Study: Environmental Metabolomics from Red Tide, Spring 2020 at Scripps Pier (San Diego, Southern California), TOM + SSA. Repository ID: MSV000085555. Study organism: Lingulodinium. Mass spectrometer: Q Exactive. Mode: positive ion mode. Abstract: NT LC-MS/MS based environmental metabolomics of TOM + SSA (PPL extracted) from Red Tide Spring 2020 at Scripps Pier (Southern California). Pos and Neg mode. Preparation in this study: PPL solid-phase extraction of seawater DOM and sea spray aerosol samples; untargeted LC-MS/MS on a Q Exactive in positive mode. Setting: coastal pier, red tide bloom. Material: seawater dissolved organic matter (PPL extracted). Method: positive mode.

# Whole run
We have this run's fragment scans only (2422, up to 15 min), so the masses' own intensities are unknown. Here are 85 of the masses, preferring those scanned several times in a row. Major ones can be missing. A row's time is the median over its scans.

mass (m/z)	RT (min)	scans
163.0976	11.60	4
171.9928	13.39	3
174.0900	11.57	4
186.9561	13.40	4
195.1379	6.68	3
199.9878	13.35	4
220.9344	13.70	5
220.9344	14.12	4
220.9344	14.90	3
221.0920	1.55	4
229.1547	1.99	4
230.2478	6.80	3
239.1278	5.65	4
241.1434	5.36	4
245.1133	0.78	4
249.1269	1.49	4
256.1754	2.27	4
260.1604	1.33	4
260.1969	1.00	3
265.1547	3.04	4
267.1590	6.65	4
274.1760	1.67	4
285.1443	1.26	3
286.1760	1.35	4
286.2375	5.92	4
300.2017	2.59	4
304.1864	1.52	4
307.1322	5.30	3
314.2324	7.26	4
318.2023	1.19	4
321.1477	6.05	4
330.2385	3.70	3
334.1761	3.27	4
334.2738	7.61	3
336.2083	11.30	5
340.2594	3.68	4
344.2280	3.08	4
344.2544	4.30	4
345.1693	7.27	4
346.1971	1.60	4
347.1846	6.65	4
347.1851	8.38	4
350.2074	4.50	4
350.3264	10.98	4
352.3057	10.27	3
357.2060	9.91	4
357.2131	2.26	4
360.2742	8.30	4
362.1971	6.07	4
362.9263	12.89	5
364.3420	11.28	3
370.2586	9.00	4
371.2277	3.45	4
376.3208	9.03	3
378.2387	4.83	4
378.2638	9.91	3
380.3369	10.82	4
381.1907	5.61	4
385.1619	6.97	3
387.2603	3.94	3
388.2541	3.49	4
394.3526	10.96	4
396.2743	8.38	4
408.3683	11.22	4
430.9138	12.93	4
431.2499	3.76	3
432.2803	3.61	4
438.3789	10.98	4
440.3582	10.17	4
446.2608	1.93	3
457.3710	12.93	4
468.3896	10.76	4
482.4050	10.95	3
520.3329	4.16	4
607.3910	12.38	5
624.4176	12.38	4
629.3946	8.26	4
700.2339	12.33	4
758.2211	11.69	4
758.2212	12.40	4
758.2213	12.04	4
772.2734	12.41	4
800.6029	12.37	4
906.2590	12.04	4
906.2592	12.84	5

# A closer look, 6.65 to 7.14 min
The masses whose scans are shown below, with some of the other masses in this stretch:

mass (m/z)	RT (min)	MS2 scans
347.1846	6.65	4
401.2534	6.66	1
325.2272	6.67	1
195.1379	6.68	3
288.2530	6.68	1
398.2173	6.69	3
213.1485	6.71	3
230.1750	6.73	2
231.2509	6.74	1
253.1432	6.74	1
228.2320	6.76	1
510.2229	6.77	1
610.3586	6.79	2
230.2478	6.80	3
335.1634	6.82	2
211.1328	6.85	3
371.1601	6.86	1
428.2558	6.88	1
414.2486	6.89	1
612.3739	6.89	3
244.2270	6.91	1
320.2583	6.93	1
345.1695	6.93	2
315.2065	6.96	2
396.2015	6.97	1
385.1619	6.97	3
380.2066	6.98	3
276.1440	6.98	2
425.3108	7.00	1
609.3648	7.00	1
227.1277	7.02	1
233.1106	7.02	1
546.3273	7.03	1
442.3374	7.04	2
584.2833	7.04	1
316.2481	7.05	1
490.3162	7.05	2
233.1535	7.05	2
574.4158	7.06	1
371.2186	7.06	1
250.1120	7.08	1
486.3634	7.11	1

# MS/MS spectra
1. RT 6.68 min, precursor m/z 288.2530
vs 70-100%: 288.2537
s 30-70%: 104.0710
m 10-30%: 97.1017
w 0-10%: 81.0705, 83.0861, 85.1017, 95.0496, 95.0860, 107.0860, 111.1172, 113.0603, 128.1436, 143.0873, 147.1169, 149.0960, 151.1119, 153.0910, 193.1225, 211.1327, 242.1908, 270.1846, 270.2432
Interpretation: Ion formula C16H34NO3+; adduct and structure open. (p = 0.99).
Peak formulas, by exact mass: m/z 83.0861 C6H11+ | m/z 97.1017 C7H13+ | m/z 104.0710 C4H10NO2+ | m/z 111.1172 C8H15+ | m/z 147.1169 C11H15+ | m/z 151.1119 C10H15O+ | m/z 270.2432 C16H32NO2+ (H2O lost) | m/z 288.2537 C16H34NO3+ (precursor)

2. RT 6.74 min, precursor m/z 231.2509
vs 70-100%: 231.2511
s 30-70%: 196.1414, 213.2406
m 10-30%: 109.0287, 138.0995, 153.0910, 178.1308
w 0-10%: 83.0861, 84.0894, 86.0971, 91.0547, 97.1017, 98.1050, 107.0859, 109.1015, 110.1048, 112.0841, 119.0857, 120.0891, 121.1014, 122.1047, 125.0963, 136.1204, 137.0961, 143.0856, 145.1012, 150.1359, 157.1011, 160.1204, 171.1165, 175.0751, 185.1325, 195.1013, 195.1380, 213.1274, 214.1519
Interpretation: Precursor loses H2O to 213.2406.

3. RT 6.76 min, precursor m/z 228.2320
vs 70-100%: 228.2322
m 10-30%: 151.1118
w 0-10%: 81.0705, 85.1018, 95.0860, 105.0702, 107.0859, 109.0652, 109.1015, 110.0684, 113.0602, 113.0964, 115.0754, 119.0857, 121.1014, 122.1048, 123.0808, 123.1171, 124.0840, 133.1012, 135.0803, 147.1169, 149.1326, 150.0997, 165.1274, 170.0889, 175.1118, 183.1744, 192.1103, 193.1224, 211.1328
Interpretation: Ion formula probably C14H30NO+.

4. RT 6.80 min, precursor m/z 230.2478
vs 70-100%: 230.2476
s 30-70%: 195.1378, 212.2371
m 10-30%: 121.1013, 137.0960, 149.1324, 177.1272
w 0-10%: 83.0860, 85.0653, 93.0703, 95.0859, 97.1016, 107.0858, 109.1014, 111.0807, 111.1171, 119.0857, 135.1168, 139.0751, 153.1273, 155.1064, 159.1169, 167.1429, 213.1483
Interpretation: Ion formula probably C14H32NO+.

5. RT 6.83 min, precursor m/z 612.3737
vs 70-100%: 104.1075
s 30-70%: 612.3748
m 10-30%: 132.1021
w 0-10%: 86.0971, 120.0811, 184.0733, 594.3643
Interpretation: The ion is best explained as C32H54NO10+.
Peak formulas, by exact mass: m/z 86.0971 C5H12N+ | m/z 104.1075 C5H14NO+ | m/z 132.1021 C6H14NO2+ | m/z 594.3643 C32H52NO9+ (H2O lost) | m/z 612.3748 C32H54NO10+ (precursor)

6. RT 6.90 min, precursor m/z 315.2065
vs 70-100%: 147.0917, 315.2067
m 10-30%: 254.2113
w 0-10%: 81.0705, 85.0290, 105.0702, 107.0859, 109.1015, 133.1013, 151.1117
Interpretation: Ion formula C19H27N2O2+; adduct and structure open. (p = 0.96).
Peak formulas, by exact mass: m/z 81.0705 C6H9+ | m/z 109.1015 C8H13+ | m/z 133.1013 C10H13+ | m/z 147.0917 C9H11N2+ | m/z 315.2067 C19H27N2O2+ (precursor)

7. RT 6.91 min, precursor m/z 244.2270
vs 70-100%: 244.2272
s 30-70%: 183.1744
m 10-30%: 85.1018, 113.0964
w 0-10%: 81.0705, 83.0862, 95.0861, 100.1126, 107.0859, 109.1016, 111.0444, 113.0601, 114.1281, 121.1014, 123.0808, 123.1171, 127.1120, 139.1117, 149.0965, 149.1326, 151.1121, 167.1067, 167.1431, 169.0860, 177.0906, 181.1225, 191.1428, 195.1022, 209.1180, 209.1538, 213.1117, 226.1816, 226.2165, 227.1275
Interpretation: Likely formula C14H29NO2 ([M+H]+, ion C14H30NO2+). (p = 0.85).
Candidates for C14H29NO2 [M+H]+, with the chance of each: CCCCCCC(=O)CCCCCNCCO (in silico) (0.12) | other (0.88)
Peak formulas, by exact mass: m/z 81.0705 C6H9+ | m/z 85.1018 C6H13+ | m/z 95.0861 C7H11+ | m/z 109.1016 C8H13+ | m/z 113.0964 C7H13O+ | m/z 121.1014 C9H13+ | m/z 123.1171 C9H15+ | m/z 127.1120 C8H15O+ | m/z 167.1431 C11H19O+ | m/z 183.1744 C12H23O+ (C2H7NO lost) | m/z 226.2165 C14H28NO+ (H2O lost) | m/z 244.2272 C14H30NO2+ (precursor)

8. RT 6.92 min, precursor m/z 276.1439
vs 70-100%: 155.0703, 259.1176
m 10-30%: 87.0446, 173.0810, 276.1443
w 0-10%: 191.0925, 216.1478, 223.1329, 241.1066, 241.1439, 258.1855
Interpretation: Ion formula C12H22NO6+; adduct and structure open. (p = 1.00).
Peak formulas, by exact mass: m/z 87.0446 C4H7O2+ | m/z 155.0703 C8H11O3+ | m/z 173.0810 C8H13O4+ | m/z 191.0925 C8H15O5+ (C4H7NO lost) | m/z 241.1066 C12H17O5+ (H2O + NH3 lost) | m/z 259.1176 C12H19O6+ (NH3 lost) | m/z 276.1443 C12H22NO6+ (precursor)

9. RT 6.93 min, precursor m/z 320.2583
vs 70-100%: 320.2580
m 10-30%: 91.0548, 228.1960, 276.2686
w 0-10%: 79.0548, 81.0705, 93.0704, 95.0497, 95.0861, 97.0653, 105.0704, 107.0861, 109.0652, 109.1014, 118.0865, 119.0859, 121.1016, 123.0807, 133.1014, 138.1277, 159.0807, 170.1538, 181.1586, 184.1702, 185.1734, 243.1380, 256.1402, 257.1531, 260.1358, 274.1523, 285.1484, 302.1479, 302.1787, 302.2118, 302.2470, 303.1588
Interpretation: Likely formula C20H33NO2 ([M+H]+, ion C20H34NO2+). (p = 0.84).
Peak formulas, by exact mass: m/z 81.0705 C6H9+ | m/z 91.0548 C7H7+ | m/z 93.0704 C7H9+ | m/z 95.0861 C7H11+ | m/z 119.0859 C9H11+ | m/z 170.1538 C10H20NO+ | m/z 228.1960 C13H26NO2+ (C7H8 lost) | m/z 276.2686 C19H34N+ (CO2 lost) | m/z 320.2580 C20H34NO2+ (precursor)

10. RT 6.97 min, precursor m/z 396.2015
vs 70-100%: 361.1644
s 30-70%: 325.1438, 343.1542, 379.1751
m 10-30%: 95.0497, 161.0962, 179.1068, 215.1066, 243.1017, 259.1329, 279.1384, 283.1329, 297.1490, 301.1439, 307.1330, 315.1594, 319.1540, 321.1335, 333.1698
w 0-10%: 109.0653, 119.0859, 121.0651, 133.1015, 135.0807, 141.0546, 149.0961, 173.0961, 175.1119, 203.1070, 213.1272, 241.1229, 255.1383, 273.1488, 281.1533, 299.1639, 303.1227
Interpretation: Likely formula C20H26O7 ([M+NH4]+, ion C20H30NO7+). (p = 0.99).
Peak formulas, by exact mass: m/z 95.0497 C6H7O+ | m/z 109.0653 C7H9O+ | m/z 119.0859 C9H11+ | m/z 121.0651 C8H9O+ | m/z 133.1015 C10H13+ | m/z 135.0807 C9H11O+ | m/z 141.0546 C7H9O3+ | m/z 149.0961 C10H13O+ | m/z 161.0962 C11H13O+ | m/z 173.0961 C12H13O+ | m/z 175.1119 C12H15O+ | m/z 179.1068 C11H15O2+ | m/z 203.1070 C13H15O2+ | m/z 213.1272 C15H17O+ | m/z 215.1066 C14H15O2+ | m/z 255.1383 C17H19O2+ | m/z 259.1329 C16H19O3+ | m/z 273.1488 C17H21O3+ | m/z 279.1384 C19H19O2+ | m/z 281.1533 C19H21O2+ | m/z 283.1329 C18H19O3+ | m/z 297.1490 C19H21O3+ | m/z 299.1639 C19H23O3+ | m/z 301.1439 C18H21O4+ | m/z 303.1227 C17H19O5+ | m/z 307.1330 C20H19O3+ | m/z 315.1594 C19H23O4+ | m/z 319.1540 C18H23O5+ (C2H7NO2 lost) | m/z 321.1335 C17H21O6+ (C3H9NO lost) | m/z 325.1438 C20H21O4+ | m/z 333.1698 C19H25O5+ (CH5NO2 lost) | m/z 343.1542 C20H23O5+ (2 H2O + NH3 lost) | m/z 361.1644 C20H25O6+ (H2O + NH3 lost) | m/z 379.1751 C20H27O7+ (NH3 lost)

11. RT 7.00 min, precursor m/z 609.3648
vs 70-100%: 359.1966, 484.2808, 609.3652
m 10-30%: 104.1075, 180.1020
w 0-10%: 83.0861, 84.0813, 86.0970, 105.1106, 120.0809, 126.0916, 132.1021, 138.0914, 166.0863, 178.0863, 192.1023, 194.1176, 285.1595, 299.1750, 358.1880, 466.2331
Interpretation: Likely formula C34H48N4O6 ([M+H]+, ion C34H49N4O6+). (p = 0.72).
Candidates for C34H48N4O6 [M+H]+, with the chance of each: CCC1C(=O)NC(C(C)C2=NC(=Cc3[nH]c(CC4NC(=O)C(C)C4CC)c(C)c3CCC(=O)O)C(CCC(=O)O)=C2C)C1C (0.16) | CCC1=C(C)C(Cc2[nH]c(CC3N=C(CC4NC(=O)C(C)C4CC)C(C)=C3CCC(=O)O)c(CCC(=O)OC)c2C)NC1=O (in silico) (0.04) | other (0.80)
Peak formulas, by exact mass: m/z 86.0970 C5H12N+ | m/z 104.1075 C5H14NO+ | m/z 126.0916 C7H12NO+ | m/z 166.0863 C9H12NO2+ | m/z 180.1020 C10H14NO2+ | m/z 194.1176 C11H16NO2+ | m/z 359.1966 C20H27N2O4+ | m/z 484.2808 C27H38N3O5+ | m/z 609.3652 C34H49N4O6+ (precursor)

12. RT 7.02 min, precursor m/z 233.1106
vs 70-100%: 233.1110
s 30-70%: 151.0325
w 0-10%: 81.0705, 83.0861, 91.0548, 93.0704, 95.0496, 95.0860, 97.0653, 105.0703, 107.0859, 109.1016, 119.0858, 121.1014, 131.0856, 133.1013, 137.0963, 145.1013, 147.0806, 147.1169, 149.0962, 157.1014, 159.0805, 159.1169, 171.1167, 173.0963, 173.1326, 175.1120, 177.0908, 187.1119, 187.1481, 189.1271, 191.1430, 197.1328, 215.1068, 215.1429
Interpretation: Tentatively N-Cyclohexyl-1,3-benzothiazol-2-amine, c1ccc2sc(NC3CCCCC3)nc2c1 or a related isomer (C13H16N2S, [M+H]+). (p = 0.56).
Candidates for C13H16N2S [M+H]+, with the chance of each: N-Cyclohexyl-1,3-benzothiazol-2-amine, c1ccc2sc(NC3CCCCC3)nc2c1 (0.33) | 3-cyclohexyl-1H-benzimidazole-2-thione, S=c1[nH]c2ccccc2n1C1CCCCC1 (0.03) | other (0.64)
Peak formulas, by exact mass: m/z 83.0861 C6H11+ | m/z 107.0859 C8H11+ | m/z 119.0858 C9H11+ | m/z 131.0856 C10H11+ | m/z 133.1013 C10H13+ | m/z 145.1013 C11H13+ (C2H4N2S lost) | m/z 151.0325 C7H7N2S+ (C6H10 lost) | m/z 159.1169 C12H15+ (CH2N2S lost) | m/z 173.1326 C13H17+ (N2S lost) | m/z 233.1110 C13H17N2S+ (precursor)

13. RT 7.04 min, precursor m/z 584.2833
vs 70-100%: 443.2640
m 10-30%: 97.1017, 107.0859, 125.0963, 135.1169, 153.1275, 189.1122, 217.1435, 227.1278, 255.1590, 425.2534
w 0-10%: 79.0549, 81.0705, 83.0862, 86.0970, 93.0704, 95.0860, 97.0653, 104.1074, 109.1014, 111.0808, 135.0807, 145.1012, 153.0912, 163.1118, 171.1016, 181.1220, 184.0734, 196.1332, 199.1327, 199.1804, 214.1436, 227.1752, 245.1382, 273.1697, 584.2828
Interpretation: Ion formula C25H47NO12P+; adduct and structure open. (p = 0.99). Class: Glycerophospholipids.
Peak formulas, by exact mass: m/z 81.0705 C6H9+ | m/z 83.0862 C6H11+ | m/z 86.0970 C5H12N+ | m/z 93.0704 C7H9+ | m/z 97.0653 C6H9O+ | m/z 97.1017 C7H13+ | m/z 107.0859 C8H11+ | m/z 125.0963 C8H13O+ | m/z 135.1169 C10H15+ | m/z 153.1275 C10H17O+ | m/z 171.1016 C9H15O3+ | m/z 189.1122 C9H17O4+ | m/z 199.1327 C11H19O3+ | m/z 217.1435 C11H21O4+ | m/z 227.1278 C12H19O4+ | m/z 255.1590 C14H23O4+ | m/z 425.2534 C23H37O7+ | m/z 443.2640 C23H39O8+ | m/z 584.2828 C25H47NO12P+ (precursor)

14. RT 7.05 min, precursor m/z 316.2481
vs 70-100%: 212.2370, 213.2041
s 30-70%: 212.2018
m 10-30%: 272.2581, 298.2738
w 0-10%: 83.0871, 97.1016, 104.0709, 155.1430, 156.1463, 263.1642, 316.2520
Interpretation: Ion formula probably C17H34NO4+. (p = 0.85).
Peak formulas, by exact mass: m/z 104.0709 C4H10NO2+ | m/z 212.2018 C13H26NO+ | m/z 212.2370 C14H30N+ | m/z 272.2581 C16H34NO2+ (CO2 lost) | m/z 316.2520 C17H34NO4+ (precursor)

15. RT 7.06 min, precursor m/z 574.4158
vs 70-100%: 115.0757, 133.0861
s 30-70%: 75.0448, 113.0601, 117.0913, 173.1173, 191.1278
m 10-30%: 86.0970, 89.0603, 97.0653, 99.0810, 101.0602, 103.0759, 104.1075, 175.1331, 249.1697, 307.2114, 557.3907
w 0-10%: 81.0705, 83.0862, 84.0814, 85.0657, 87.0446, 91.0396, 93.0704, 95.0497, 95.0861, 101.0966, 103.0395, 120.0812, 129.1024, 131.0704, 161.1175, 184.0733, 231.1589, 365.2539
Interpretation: Likely formula C27H56O11 ([M+NH4]+, ion C27H60NO11+). (p = 0.95).
Peak formulas, by exact mass: m/z 75.0448 C3H7O2+ | m/z 81.0705 C6H9+ | m/z 85.0657 C5H9O+ | m/z 87.0446 C4H7O2+ | m/z 89.0603 C4H9O2+ | m/z 91.0396 C3H7O3+ | m/z 95.0497 C6H7O+ | m/z 97.0653 C6H9O+ | m/z 99.0810 C6H11O+ | m/z 101.0602 C5H9O2+ | m/z 103.0395 C4H7O3+ | m/z 103.0759 C5H11O2+ | m/z 113.0601 C6H9O2+ | m/z 115.0757 C6H11O2+ | m/z 117.0913 C6H13O2+ | m/z 131.0704 C6H11O3+ | m/z 133.0861 C6H13O3+ | m/z 173.1173 C9H17O3+ | m/z 175.1331 C9H19O3+ | m/z 191.1278 C9H19O4+ | m/z 231.1589 C12H23O4+ | m/z 249.1697 C12H25O5+ | m/z 307.2114 C15H31O6+ | m/z 557.3907 C27H57O11+ (NH3 lost)

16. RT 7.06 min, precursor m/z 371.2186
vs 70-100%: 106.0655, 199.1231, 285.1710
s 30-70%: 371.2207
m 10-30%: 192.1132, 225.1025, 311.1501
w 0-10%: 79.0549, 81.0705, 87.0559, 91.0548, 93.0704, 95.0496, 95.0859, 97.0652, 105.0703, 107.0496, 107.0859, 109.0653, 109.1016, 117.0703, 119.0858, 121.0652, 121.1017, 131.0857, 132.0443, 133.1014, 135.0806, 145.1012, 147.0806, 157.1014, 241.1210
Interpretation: [M+H]+ of C19H26N6O2; best candidate, uncertain: CN(C)NC(=O)Nc1ccc(Cc2ccc(NC(=O)NN(C)C)cc2)cc1. (p = 0.52). Class: Benzene and substituted derivatives.
Candidates for C19H26N6O2 [M+H]+, with the chance of each: CN(C)NC(=O)Nc1ccc(Cc2ccc(NC(=O)NN(C)C)cc2)cc1 (0.52) | CN(C)NC(=O)Nc1ccccc1Cc1ccccc1NC(=O)NN(C)C (0.05) | other (0.43)
Peak formulas, by exact mass: m/z 87.0559 C3H7N2O+ | m/z 106.0655 C7H8N+ | m/z 192.1132 C10H14N3O+ | m/z 199.1231 C13H15N2+ | m/z 225.1025 C14H13N2O+ | m/z 285.1710 C16H21N4O+ (C3H6N2O lost) | m/z 311.1501 C17H19N4O2+ (C2H8N2 lost) | m/z 371.2207 C19H27N6O2+ (precursor)

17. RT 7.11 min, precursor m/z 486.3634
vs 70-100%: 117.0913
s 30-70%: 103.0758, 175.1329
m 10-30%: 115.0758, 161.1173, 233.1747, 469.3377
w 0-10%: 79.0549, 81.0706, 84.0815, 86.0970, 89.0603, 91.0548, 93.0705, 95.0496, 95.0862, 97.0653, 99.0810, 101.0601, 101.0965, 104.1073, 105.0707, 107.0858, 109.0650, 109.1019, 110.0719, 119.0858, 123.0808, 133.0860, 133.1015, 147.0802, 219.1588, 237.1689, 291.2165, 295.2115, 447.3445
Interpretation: Likely formula C23H48O9 ([M+NH4]+, ion C23H52NO9+). (p = 0.95).
Peak formulas, by exact mass: m/z 79.0549 C6H7+ | m/z 81.0706 C6H9+ | m/z 91.0548 C7H7+ | m/z 93.0705 C7H9+ | m/z 95.0862 C7H11+ | m/z 97.0653 C6H9O+ | m/z 99.0810 C6H11O+ | m/z 101.0601 C5H9O2+ | m/z 103.0758 C5H11O2+ | m/z 107.0858 C8H11+ | m/z 115.0758 C6H11O2+ | m/z 117.0913 C6H13O2+ | m/z 133.0860 C6H13O3+ | m/z 161.1173 C8H17O3+ | m/z 175.1329 C9H19O3+ | m/z 219.1588 C11H23O4+ | m/z 233.1747 C12H25O4+ | m/z 295.2115 C14H31O6+ | m/z 469.3377 C23H49O9+ (NH3 lost)

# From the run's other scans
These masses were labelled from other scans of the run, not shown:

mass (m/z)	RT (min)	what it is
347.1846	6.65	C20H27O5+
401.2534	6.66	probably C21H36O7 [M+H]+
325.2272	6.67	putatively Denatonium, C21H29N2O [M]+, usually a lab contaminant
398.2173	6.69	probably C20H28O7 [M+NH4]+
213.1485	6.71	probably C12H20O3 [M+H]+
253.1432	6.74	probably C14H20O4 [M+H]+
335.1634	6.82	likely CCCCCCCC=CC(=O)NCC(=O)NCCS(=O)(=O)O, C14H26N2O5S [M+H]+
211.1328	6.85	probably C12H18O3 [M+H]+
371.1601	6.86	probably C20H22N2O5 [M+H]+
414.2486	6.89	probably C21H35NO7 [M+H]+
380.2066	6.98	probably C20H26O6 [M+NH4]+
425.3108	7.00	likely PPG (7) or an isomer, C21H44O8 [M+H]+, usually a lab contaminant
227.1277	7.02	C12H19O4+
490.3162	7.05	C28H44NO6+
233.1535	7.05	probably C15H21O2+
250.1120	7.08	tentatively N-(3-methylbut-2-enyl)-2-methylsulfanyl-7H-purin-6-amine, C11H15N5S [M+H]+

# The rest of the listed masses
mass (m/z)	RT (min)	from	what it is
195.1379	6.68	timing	probably [M+H-H2O]+ of the molecule that gives 213.1485 (C12H20O3)
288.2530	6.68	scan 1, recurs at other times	C16H34NO3+ (perhaps background, or a peak's tail)
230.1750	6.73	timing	probably [M+NH4]+ of the molecule that gives 213.1485 (C12H20O3)
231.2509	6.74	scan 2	unknown
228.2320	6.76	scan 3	tentatively C14H30NO+
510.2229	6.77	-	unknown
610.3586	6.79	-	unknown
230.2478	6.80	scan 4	tentatively C14H32NO+
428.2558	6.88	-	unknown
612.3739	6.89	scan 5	C32H54NO10+
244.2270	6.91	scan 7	probably C14H29NO2 [M+H]+
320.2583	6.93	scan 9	probably C20H33NO2 [M+H]+
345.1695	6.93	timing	probably [M+H-H2O]+ of the molecule that gives 380.2066 (C20H26O6)
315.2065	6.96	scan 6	C19H27N2O2+
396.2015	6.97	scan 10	probably C20H26O7 [M+NH4]+
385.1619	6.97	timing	probably [M+Na]+ of the molecule that gives 380.2066 (C20H26O6)
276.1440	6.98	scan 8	C12H22NO6+
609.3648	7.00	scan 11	probably C34H48N4O6 [M+H]+
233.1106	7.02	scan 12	tentatively N-Cyclohexyl-1,3-benzothiazol-2-amine or an isomer, C13H16N2S [M+H]+, usually a lab contaminant
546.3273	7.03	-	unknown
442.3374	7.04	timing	probably [M+NH4]+ of the molecule that gives 425.3108 (likely PPG (7) or an isomer), usually a lab contaminant
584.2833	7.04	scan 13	C25H47NO12P+
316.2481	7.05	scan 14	tentatively C17H34NO4+
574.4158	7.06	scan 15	probably C27H56O11 [M+NH4]+
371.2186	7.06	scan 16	tentatively CN(C)NC(=O)Nc1ccc(Cc2ccc(NC(=O)NN(C)C)cc2)cc1, C19H26N6O2 [M+H]+
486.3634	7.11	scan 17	probably C23H48O9 [M+NH4]+

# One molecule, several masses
- At 6.71 min, 3 masses probably come from one molecule, C12H20O3: 213.1485 [M+H]+, 230.1750 [M+NH4]+ and 195.1379 [M+H-H2O]+.
- At 6.98 min, 3 masses probably come from one molecule, C20H26O6: 380.2066 [M+NH4]+, 385.1619 [M+Na]+ and 345.1695 [M+H-H2O]+.
- At 7.00 min, 2 masses probably come from one molecule, likely PPG (7) or an isomer (C21H44O8), usually a lab contaminant: 425.3108 [M+H]+ and 442.3374 [M+NH4]+.